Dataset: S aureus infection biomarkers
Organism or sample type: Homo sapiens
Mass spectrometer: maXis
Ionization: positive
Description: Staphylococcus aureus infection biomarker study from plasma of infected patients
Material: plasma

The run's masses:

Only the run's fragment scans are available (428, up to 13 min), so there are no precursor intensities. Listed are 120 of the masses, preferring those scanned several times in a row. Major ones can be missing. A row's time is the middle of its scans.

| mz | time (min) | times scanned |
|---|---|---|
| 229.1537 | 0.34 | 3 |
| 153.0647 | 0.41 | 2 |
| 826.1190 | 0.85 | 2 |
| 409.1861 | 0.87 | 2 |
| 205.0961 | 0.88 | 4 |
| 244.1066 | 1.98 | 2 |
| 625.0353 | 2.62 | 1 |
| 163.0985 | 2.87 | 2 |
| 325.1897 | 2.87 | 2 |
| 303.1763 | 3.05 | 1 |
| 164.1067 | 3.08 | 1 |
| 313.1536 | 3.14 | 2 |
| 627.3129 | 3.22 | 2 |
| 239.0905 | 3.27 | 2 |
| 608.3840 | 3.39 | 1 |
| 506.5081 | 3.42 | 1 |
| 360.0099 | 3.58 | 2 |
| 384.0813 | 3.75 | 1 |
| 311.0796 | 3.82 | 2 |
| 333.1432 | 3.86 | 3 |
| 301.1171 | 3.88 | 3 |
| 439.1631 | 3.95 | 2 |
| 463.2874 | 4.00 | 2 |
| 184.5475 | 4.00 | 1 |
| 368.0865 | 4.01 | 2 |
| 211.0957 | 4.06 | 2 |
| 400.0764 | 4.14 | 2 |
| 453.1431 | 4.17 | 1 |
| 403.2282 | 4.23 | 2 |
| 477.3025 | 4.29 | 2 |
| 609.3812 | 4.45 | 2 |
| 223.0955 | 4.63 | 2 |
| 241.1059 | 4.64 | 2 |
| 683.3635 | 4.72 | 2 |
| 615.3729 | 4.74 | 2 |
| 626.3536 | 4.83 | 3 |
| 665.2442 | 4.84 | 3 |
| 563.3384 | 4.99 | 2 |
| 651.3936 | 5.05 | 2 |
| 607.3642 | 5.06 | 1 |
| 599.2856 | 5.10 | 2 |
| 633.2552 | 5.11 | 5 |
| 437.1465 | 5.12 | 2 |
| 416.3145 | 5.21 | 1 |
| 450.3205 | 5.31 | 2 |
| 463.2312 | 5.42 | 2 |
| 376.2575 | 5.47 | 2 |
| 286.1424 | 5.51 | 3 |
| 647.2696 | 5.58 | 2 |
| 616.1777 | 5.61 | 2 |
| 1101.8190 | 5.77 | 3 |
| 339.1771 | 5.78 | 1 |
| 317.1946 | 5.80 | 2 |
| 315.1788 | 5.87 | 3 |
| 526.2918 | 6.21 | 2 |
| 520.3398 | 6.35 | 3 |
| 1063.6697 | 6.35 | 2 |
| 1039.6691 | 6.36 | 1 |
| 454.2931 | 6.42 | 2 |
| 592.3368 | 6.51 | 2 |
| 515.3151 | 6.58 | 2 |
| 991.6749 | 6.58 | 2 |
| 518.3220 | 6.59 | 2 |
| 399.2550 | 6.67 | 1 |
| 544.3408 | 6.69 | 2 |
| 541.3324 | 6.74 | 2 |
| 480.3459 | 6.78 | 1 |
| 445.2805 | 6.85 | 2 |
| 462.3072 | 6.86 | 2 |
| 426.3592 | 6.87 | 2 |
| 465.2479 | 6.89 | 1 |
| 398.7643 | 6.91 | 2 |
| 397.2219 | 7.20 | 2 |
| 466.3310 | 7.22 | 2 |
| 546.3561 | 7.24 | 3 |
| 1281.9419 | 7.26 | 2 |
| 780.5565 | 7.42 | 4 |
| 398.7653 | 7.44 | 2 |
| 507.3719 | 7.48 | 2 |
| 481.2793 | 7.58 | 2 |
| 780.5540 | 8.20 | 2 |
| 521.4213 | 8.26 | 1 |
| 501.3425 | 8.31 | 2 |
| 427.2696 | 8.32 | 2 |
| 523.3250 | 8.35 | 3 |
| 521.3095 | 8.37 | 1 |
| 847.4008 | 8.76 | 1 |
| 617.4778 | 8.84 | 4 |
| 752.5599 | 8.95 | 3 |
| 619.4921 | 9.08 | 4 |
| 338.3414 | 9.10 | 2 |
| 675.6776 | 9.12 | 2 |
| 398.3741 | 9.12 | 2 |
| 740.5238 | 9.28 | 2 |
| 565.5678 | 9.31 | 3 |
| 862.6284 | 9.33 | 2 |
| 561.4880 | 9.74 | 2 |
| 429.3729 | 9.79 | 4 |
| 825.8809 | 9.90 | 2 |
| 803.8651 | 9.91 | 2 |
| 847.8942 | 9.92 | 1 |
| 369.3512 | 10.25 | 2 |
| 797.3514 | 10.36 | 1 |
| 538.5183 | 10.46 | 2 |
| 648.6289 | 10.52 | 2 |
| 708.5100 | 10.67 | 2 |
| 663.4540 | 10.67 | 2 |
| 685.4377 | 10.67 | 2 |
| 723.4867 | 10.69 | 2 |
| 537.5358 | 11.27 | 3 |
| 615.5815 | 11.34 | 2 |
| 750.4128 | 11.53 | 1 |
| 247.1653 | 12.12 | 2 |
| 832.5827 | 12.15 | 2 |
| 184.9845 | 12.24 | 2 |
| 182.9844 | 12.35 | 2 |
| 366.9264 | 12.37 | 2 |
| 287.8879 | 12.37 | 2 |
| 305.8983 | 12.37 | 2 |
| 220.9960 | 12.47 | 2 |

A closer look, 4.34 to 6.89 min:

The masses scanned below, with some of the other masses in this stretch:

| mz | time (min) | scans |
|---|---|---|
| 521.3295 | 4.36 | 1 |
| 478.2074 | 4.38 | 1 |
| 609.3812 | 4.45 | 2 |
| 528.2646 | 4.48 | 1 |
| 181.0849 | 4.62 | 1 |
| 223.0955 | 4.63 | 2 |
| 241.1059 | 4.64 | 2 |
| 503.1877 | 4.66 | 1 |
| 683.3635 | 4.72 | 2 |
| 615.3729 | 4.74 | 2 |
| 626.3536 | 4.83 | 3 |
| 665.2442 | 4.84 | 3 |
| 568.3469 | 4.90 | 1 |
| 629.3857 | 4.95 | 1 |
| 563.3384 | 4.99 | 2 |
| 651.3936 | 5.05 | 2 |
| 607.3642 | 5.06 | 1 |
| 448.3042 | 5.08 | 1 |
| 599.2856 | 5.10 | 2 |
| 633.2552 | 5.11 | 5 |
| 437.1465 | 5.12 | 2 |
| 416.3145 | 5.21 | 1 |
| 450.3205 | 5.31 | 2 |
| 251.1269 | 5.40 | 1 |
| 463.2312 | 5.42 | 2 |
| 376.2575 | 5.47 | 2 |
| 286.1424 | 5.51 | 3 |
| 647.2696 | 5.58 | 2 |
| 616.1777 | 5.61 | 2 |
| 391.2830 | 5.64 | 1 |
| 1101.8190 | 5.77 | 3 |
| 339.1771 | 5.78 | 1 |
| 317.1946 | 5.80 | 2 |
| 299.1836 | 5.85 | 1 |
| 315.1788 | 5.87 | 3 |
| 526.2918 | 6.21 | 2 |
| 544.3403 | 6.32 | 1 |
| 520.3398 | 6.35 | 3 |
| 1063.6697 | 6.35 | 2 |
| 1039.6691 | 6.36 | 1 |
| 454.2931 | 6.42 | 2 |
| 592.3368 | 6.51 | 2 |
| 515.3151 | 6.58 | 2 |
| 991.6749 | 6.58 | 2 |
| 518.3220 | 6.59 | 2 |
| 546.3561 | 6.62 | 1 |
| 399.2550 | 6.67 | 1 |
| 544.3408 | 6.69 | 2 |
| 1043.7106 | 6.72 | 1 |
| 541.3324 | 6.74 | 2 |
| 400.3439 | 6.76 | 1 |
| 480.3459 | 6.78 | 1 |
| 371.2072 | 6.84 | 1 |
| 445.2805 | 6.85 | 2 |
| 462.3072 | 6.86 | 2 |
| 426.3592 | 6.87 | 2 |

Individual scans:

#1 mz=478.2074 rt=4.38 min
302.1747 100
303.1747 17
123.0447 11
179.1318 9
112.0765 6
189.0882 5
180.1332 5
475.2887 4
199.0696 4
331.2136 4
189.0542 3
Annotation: C24H32NO9+; most likely C24H31NO9 as [M+H]+. No structure assigned. Confidence 0.86.
Peak formulas, by exact mass:
303.1747 C22H23O+
302.1747 C18H24NO3+
189.0882 C12H13O2+
123.0447 C7H7O2+
112.0765 C6H10NO+

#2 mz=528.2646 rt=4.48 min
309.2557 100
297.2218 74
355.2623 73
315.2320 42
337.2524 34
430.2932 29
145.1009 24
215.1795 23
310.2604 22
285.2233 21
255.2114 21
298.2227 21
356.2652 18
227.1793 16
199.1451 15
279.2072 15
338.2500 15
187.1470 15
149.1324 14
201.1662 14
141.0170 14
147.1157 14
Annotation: C26H42NO8S+; most likely C26H41NO8S as [M+H]+. No structure assigned. This scan alone may not settle the call. Confidence 0.71.
Peak formulas, by exact mass:
430.2932 C26H40NO4+ (loss of H2O4S)
309.2557 C23H33+
279.2072 C21H27+
201.1662 C12H25S+
199.1451 C15H19+
187.1470 C14H19+
149.1324 C11H17+
147.1157 C11H15+
145.1009 C11H13+
141.0170 C6H5O4+

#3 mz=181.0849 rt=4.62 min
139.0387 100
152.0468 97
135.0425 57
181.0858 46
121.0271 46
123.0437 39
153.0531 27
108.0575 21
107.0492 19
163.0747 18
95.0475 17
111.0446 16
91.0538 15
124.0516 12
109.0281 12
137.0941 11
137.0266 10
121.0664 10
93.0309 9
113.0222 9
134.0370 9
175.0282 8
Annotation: Composition C10H13O3+; not identified further. Possibly formed in the source. Confidence 0.99.
Peak formulas, by exact mass:
181.0858 precursor
163.0747 C10H11O2+ (loss of H2O)
139.0387 C7H7O3+ (loss of C3H6)
137.0941 C9H13O+ (loss of CO2)
135.0425 C8H7O2+ (loss of C2H6O)
123.0437 C7H7O2+ (loss of C3H6O)
121.0271 C7H5O2+ (loss of C3H8O)
113.0222 C5H5O3+ (loss of C5H8)
111.0446 C6H7O2+ (loss of C4H6O)
109.0281 C6H5O2+ (loss of C4H8O)
107.0492 C7H7O+ (loss of C3H6O2)
95.0475 C6H7O+ (loss of C4H6O2)
91.0538 C7H7+ (loss of C3H6O3)

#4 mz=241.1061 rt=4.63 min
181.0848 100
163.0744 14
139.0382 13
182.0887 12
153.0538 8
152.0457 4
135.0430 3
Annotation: [M+H]+ of C12H16O5; best candidate, uncertain: CMPF, CCCc1oc(CCC(=O)O)c(C(=O)O)c1C. Confidence 0.68. Likely class: Fatty Acyls.
Peak formulas, by exact mass:
181.0848 C10H13O3+ (loss of C2H4O2)
163.0744 C10H11O2+ (loss of C2H6O3)
153.0538 C8H9O3+ (loss of C4H8O2)
139.0382 C7H7O3+
Chance of each structure for C12H16O5 [M+H]+:
CMPF, CCCc1oc(CCC(=O)O)c(C(=O)O)c1C, p=0.68
3-methyl-5-carboxypropyl-2-furanpropanoic acid, Cc1cc(CCCC(=O)O)oc1CCC(=O)O, p=0.04
something else, p=0.28

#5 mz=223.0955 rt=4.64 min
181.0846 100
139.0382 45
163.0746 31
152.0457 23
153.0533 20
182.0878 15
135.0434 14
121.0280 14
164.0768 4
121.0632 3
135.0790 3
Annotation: Appears at about the same time as scan 4, and the two masses fit one molecule, C12H16O5, as [M+H]+ there and [M+H-H2O]+ here. The ion is then C12H15O4+.
Peak formulas, by exact mass:
181.0846 C10H13O3+ (loss of C2H2O)
163.0746 C10H11O2+ (loss of C2H4O2)
153.0533 C8H9O3+ (loss of C4H6O)
139.0382 C7H7O3+ (loss of C5H8O)
135.0434 C8H7O2+ (loss of C4H8O2)
121.0280 C7H5O2+

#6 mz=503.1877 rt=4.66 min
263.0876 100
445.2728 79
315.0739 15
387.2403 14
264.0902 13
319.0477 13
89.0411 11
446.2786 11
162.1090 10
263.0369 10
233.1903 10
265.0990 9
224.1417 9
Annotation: Elutes with scan 4, and the two masses fit one molecule, C12H16O5, as [M+H]+ there and [2M+Na]+ here. The ion is then C24H32NaO10+.

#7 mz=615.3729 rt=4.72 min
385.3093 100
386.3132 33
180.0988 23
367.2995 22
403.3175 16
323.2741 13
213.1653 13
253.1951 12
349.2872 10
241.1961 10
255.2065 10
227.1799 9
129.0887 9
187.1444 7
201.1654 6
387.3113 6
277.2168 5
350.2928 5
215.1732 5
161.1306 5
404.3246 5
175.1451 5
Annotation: C32H55O11+; most likely C32H54O11 as [M+H]+. No structure assigned. Confidence 0.91.
Peak formulas, by exact mass:
403.3175 C26H43O3+
385.3093 C26H41O2+
323.2741 C24H35+
277.2168 C18H29O2+
253.1951 C19H25+
241.1961 C18H25+
227.1799 C17H23+
213.1653 C16H21+
161.1306 C12H17+
129.0887 C7H13O2+

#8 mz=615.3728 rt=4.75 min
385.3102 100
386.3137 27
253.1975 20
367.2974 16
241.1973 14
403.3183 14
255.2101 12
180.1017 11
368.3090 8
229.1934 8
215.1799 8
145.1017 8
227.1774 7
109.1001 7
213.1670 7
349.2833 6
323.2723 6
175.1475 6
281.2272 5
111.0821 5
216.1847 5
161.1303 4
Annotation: C32H55O11+; most likely C32H54O11 as [M+H]+. No structure assigned. Confidence 0.90.
Peak formulas, by exact mass:
403.3183 C26H43O3+
385.3102 C26H41O2+
323.2723 C24H35+
281.2272 C21H29+
255.2101 C19H27+
229.1934 C17H25+
227.1774 C17H23+
215.1799 C16H23+
175.1475 C13H19+
161.1303 C12H17+
145.1017 C11H13+
109.1001 C8H13+

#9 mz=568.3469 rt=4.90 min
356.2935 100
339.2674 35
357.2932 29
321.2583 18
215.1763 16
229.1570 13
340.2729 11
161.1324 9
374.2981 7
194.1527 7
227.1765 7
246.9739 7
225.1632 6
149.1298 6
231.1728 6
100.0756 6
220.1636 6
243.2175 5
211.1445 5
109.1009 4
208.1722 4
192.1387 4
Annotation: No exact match. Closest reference: a known compound, CC(CCC(=O)O)C1CCC2C3CCC4CC(OC5OC(C(=O)O)C(O)C(O)C5O)CCC4(C)C3CC(O)C12C ([M+H]+ 569.3320), shifted by -0.9840 (+HN -O). Ion C30H50NO9+, neutral C30H49NO9. The link is tentative.
Peak formulas, by exact mass:
356.2935 C24H38NO+
339.2674 C24H35O+
229.1570 C16H21O+
215.1763 C16H23+
194.1527 C12H20NO+
192.1387 C12H18NO+
161.1324 C12H17+
109.1009 C8H13+

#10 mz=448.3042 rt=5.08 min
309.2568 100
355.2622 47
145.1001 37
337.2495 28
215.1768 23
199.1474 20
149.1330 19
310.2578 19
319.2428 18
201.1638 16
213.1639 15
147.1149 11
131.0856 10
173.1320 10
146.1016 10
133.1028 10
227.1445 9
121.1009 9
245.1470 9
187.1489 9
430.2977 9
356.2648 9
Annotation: Composition C26H42NO5+; not identified further. Confidence 1.00.
Peak formulas, by exact mass:
430.2977 C26H40NO4+ (loss of H2O)
355.2622 C24H35O2+ (loss of C2H7NO3)
337.2495 C24H33O+
309.2568 C23H33+
227.1445 C16H19O+
215.1768 C16H23+
213.1639 C16H21+
201.1638 C15H21+
199.1474 C15H19+
187.1489 C14H19+
173.1320 C13H17+
149.1330 C11H17+
147.1149 C11H15+
145.1001 C11H13+
131.0856 C10H11+
121.1009 C9H13+

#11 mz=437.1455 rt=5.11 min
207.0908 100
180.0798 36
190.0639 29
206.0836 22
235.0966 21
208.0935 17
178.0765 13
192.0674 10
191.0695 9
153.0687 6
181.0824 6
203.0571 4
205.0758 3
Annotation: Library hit: Losartan carboxylic acid; C22H21ClN6O2; [M+H]+; CCCCc1nc(Cl)c(C(=O)O)n1Cc1ccc(-c2ccccc2-c2nn[nH]n2)cc1.

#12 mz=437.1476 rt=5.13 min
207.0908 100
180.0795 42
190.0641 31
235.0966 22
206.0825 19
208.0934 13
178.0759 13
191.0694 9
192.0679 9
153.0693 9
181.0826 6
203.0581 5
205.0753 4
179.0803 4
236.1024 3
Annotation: Putatively Losartan carboxylic acid (C22H21ClN6O2, [M+H]+): CCCCc1nc(Cl)c(C(=O)O)n1Cc1ccc(-c2ccccc2-c2nn[nH]n2)cc1.
Peak formulas, by exact mass:
153.0693 C12H9+

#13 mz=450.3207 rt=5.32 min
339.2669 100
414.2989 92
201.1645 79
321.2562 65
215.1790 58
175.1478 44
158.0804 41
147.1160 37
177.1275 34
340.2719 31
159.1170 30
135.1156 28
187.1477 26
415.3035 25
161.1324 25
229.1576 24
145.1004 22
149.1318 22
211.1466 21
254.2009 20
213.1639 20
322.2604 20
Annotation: Putatively Glycoursodeoxycholic acid (C26H43NO5, [M+H]+): CC(CCC(=O)NCC(=O)O)C1CCC2C3C(O)CC4CC(O)CCC4(C)C3CCC12C The isomer glycodeoxycholic acid (CC(CCC(=O)NCC(=O)O)C1CCC2C3CCC4CC(O)CCC4(C)C3CC(O)C12C) fits about as well.
Peak formulas, by exact mass:
414.2989 C26H40NO3+ (loss of 2 H2O)
339.2669 C24H35O+
321.2562 C24H33+
229.1576 C16H21O+
215.1790 C16H23+
213.1639 C16H21+
211.1466 C16H19+
201.1645 C15H21+
187.1477 C14H19+
177.1275 C12H17O+
175.1478 C13H19+
161.1324 C12H17+
159.1170 C12H15+
158.0804 C7H12NO3+
149.1318 C11H17+
147.1160 C11H15+
145.1004 C11H13+
135.1156 C10H15+

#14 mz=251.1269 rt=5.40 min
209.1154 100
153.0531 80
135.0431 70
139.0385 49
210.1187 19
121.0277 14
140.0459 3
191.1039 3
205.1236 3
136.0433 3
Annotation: C14H19O4+; most likely C14H18O4 as [M+H]+. No structure assigned. Confidence 0.79.
Peak formulas, by exact mass:
209.1154 C12H17O3+ (loss of C2H2O)
153.0531 C8H9O3+ (loss of C6H10O)
139.0385 C7H7O3+
135.0431 C8H7O2+
121.0277 C7H5O2+

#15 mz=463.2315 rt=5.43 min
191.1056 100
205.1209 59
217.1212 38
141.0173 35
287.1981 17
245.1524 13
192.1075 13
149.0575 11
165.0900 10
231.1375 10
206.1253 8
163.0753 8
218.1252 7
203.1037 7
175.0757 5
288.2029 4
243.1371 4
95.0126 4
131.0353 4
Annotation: Composition C25H35O8+; not identified further. Confidence 0.98.
Peak formulas, by exact mass:
287.1981 C19H27O2+
245.1524 C16H21O2+
243.1371 C16H19O2+
231.1375 C15H19O2+
217.1212 C14H17O2+
205.1209 C13H17O2+
203.1037 C13H15O2+
191.1056 C12H15O2+
175.0757 C11H11O2+
165.0900 C10H13O2+
163.0753 C10H11O2+
149.0575 C9H9O2+
141.0173 C6H5O4+
95.0126 C5H3O2+

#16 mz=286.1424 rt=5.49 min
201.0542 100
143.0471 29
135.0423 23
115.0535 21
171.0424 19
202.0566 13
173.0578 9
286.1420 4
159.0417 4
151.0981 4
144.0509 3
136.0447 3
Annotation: Neutral formula C17H19NO3 ([M+H]+); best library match Piperine, SMILES O=C(C=CC=Cc1ccc2c(c1)OCO2)N1CCCCC1.
Peak formulas, by exact mass:
286.1420 precursor
201.0542 C12H9O3+ (*C(=O)C=CC=Cc1ccc2c(c1)OCO2)
173.0578 C11H9O2+ (*C=CC=Cc1ccc2c(c1)OCO2)
171.0424 C11H7O2+
159.0417 C10H7O2+
143.0471 C10H7O+
135.0423 C8H7O2+
115.0535 C9H7+

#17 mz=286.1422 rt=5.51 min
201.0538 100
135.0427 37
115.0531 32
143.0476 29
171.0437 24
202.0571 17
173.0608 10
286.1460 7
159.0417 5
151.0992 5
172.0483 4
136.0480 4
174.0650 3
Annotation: [M+H]+, C17H19NO3, O=C(C=CC=Cc1ccc2c(c1)OCO2)N1CCCCC1, Piperine [level 2].
Peak formulas, by exact mass:
201.0538 C12H9O3+ (*C(=O)C=CC=Cc1ccc2c(c1)OCO2)
173.0608 C11H9O2+ (*C=CC=Cc1ccc2c(c1)OCO2)
171.0437 C11H7O2+
159.0417 C10H7O2+
143.0476 C10H7O+
135.0427 C8H7O2+
115.0531 C9H7+

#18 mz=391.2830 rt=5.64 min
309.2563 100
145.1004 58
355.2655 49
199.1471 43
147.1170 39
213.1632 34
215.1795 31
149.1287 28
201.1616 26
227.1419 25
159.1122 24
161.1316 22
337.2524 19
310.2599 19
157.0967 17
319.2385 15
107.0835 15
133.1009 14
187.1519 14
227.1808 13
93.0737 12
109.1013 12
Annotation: Level 3: C24H38O4 | [M+H]+ | 12-Ketolithocholic acid or isomer | CC(CCC(=O)O)C1CCC2C3CCC4CC(O)CCC4(C)C3CC(=O)C12C.
Peak formulas, by exact mass:
355.2655 C24H35O2+ (loss of 2 H2O)
337.2524 C24H33O+ (loss of 3 H2O)
319.2385 C24H31+
309.2563 C23H33+
227.1808 C17H23+
215.1795 C16H23+
213.1632 C16H21+
201.1616 C15H21+
199.1471 C15H19+
161.1316 C12H17+
147.1170 C11H15+
145.1004 C11H13+
133.1009 C10H13+
109.1013 C8H13+
107.0835 C8H11+

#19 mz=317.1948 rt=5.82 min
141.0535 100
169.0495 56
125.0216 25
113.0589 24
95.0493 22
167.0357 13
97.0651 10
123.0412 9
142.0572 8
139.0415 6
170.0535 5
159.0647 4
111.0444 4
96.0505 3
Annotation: C16H29O6+; most likely C16H28O6 as [M+H]+. No structure assigned. Confidence 0.96.
Peak formulas, by exact mass:
169.0495 C8H9O4+
159.0647 C7H11O4+
141.0535 C7H9O3+
125.0216 C6H5O3+
113.0589 C6H9O2+
97.0651 C6H9O+
95.0493 C6H7O+

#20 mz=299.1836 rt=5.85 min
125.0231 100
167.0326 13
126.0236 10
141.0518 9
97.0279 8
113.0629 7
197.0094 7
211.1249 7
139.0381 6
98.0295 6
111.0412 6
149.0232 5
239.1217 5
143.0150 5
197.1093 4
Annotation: Ion formula probably C16H27O5+. Confidence 0.68.
Peak formulas, by exact mass:
149.0232 C8H5O3+
139.0381 C7H7O3+
125.0231 C6H5O3+
97.0279 C5H5O2+

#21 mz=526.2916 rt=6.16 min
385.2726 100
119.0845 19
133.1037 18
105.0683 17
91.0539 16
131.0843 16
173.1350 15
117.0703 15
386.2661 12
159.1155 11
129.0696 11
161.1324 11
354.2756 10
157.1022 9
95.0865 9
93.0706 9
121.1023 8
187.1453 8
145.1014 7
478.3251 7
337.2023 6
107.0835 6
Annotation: lysophosphatidylethanolamine; LPE 22:6; C27H44NO7P; [M+H]+.
Peak formulas, by exact mass:
385.2726 C25H37O3+
187.1453 C14H19+
161.1324 C12H17+
159.1155 C12H15+
157.1022 C12H13+
145.1014 C11H13+
131.0843 C10H11+
129.0696 C10H9+
121.1023 C9H13+
119.0845 C9H11+
117.0703 C9H9+
107.0835 C8H11+
105.0683 C8H9+
95.0865 C7H11+
93.0706 C7H9+
91.0539 C7H7+

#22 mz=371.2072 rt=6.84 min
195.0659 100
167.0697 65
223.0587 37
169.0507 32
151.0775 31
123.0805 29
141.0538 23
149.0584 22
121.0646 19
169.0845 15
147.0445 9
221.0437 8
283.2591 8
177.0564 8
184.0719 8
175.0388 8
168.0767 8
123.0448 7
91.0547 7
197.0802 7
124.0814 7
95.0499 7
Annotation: Ion formula probably C19H31O7+. Confidence 0.69.
Peak formulas, by exact mass:
197.0802 C10H13O4+
195.0659 C10H11O4+
175.0388 C10H7O3+
169.0845 C9H13O3+
169.0507 C8H9O4+
167.0697 C9H11O3+
149.0584 C9H9O2+
147.0445 C9H7O2+
141.0538 C7H9O3+
123.0805 C8H11O+
123.0448 C7H7O2+
121.0646 C8H9O+
95.0499 C6H7O+
91.0547 C7H7+

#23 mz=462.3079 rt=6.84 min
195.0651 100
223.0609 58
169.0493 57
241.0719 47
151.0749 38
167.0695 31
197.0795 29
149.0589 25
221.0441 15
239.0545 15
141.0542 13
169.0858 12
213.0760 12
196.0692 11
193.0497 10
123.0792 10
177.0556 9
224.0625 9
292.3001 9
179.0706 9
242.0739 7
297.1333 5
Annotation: Ion formula probably C23H44NO8+. Confidence 0.65.
Peak formulas, by exact mass:
292.3001 C20H38N+
239.0545 C11H11O6+
223.0609 C11H11O5+
221.0441 C11H9O5+
213.0760 C10H13O5+
197.0795 C10H13O4+
195.0651 C10H11O4+
193.0497 C10H9O4+
179.0706 C10H11O3+
177.0556 C10H9O3+
169.0858 C9H13O3+
169.0493 C8H9O4+
167.0695 C9H11O3+
151.0749 C9H11O2+
149.0589 C9H9O2+
141.0542 C7H9O3+
123.0792 C8H11O+

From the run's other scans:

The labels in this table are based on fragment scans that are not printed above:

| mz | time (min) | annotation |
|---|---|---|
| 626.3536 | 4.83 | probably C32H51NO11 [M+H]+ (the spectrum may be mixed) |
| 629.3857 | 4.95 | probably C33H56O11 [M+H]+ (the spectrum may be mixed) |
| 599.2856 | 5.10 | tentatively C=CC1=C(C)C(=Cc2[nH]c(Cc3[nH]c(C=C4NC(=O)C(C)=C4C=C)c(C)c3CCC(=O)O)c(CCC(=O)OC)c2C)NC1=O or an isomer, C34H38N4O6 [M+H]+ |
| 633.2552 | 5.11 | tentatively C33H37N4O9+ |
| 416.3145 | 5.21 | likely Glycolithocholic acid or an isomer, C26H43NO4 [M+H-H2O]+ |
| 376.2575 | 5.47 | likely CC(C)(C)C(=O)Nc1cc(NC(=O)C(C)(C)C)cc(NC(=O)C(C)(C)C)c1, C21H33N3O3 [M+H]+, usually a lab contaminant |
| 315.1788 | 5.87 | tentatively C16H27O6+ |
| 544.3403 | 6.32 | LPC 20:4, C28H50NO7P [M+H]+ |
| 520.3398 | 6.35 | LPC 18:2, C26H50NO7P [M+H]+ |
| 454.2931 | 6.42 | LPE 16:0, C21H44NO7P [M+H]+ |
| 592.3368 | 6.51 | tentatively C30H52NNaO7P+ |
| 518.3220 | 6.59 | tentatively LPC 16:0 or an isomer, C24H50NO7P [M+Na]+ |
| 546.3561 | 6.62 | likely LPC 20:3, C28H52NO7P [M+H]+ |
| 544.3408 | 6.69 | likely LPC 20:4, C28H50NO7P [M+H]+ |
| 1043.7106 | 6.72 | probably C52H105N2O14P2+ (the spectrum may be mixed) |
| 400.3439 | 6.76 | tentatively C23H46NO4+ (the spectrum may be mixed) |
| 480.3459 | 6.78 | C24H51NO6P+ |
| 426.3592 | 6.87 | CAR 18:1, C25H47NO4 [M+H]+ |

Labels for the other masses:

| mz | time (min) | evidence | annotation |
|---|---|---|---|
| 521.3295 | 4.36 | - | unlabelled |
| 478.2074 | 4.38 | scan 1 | probably C24H31NO9 [M+H]+ |
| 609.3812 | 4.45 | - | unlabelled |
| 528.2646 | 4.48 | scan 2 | probably C26H41NO8S [M+H]+ |
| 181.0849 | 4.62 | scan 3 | C10H13O3+ |
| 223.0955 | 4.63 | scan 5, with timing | probably [M+H-H2O]+ of the molecule that gives 241.1059 (tentatively CMPF) |
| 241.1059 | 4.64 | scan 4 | tentatively CMPF, C12H16O5 [M+H]+ |
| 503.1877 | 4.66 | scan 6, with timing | probably [2M+Na]+ of the molecule that gives 241.1059 (tentatively CMPF) |
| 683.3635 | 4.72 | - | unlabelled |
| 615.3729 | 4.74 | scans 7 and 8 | probably C32H54O11 [M+H]+ |
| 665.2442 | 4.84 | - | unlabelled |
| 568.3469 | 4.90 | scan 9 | probably C30H49NO9 [M+H]+ |
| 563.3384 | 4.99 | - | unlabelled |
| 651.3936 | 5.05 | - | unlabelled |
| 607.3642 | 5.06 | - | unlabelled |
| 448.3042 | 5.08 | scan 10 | C26H42NO5+ |
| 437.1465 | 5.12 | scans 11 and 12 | putatively Losartan carboxylic acid, C22H21ClN6O2 [M+H]+ |
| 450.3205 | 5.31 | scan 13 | putatively Glycoursodeoxycholic acid or an isomer, C26H43NO5 [M+H]+ |
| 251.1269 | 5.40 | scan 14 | probably C14H18O4 [M+H]+ |
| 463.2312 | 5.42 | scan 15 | C25H35O8+ |
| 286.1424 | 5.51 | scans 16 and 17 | putatively Piperine, C17H19NO3 [M+H]+ |
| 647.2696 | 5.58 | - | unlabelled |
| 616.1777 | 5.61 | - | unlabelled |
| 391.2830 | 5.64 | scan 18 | tentatively 12-Ketolithocholic acid or an isomer, C24H38O4 [M+H]+ |
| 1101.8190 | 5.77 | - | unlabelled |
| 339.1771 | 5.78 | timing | probably [M+Na]+ of the molecule that gives 317.1946 (C16H28O6) |
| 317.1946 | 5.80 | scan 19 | probably C16H28O6 [M+H]+ |
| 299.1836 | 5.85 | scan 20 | tentatively C16H27O5+ |
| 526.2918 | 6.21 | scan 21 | LPE 22:6, C27H44NO7P [M+H]+ |
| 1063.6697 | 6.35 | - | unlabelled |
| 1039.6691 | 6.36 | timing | probably [2M+H]+ of the molecule that gives 520.3398 (LPC 18:2) |
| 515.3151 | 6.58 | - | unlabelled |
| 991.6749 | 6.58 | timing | probably [2M+H]+ of the molecule that gives 518.3220 (tentatively LPC 16:0 or an isomer) |
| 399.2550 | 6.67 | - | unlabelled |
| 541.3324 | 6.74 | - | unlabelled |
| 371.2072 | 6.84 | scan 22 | tentatively C19H31O7+ |
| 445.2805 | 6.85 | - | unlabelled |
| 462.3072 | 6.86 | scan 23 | tentatively C23H44NO8+ |

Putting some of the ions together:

- At 4.64 min, 3 masses probably come from one molecule, tentatively CMPF (C12H16O5): 241.1059 [M+H]+, 223.0955 [M+H-H2O]+ and 503.1877 [2M+Na]+.
- At 5.80 min, 2 masses probably come from one molecule, C16H28O6: 317.1946 [M+H]+ and 339.1771 [M+Na]+.
- At 6.35 min, 2 masses probably come from one molecule, LPC 18:2 (C26H50NO7P): 520.3398 [M+H]+ and 1039.6691 [2M+H]+.
- At 6.59 min, 2 masses probably come from one molecule, tentatively LPC 16:0 or an isomer (C24H50NO7P): 518.3220 [M+Na]+ and 991.6749 [2M+H]+.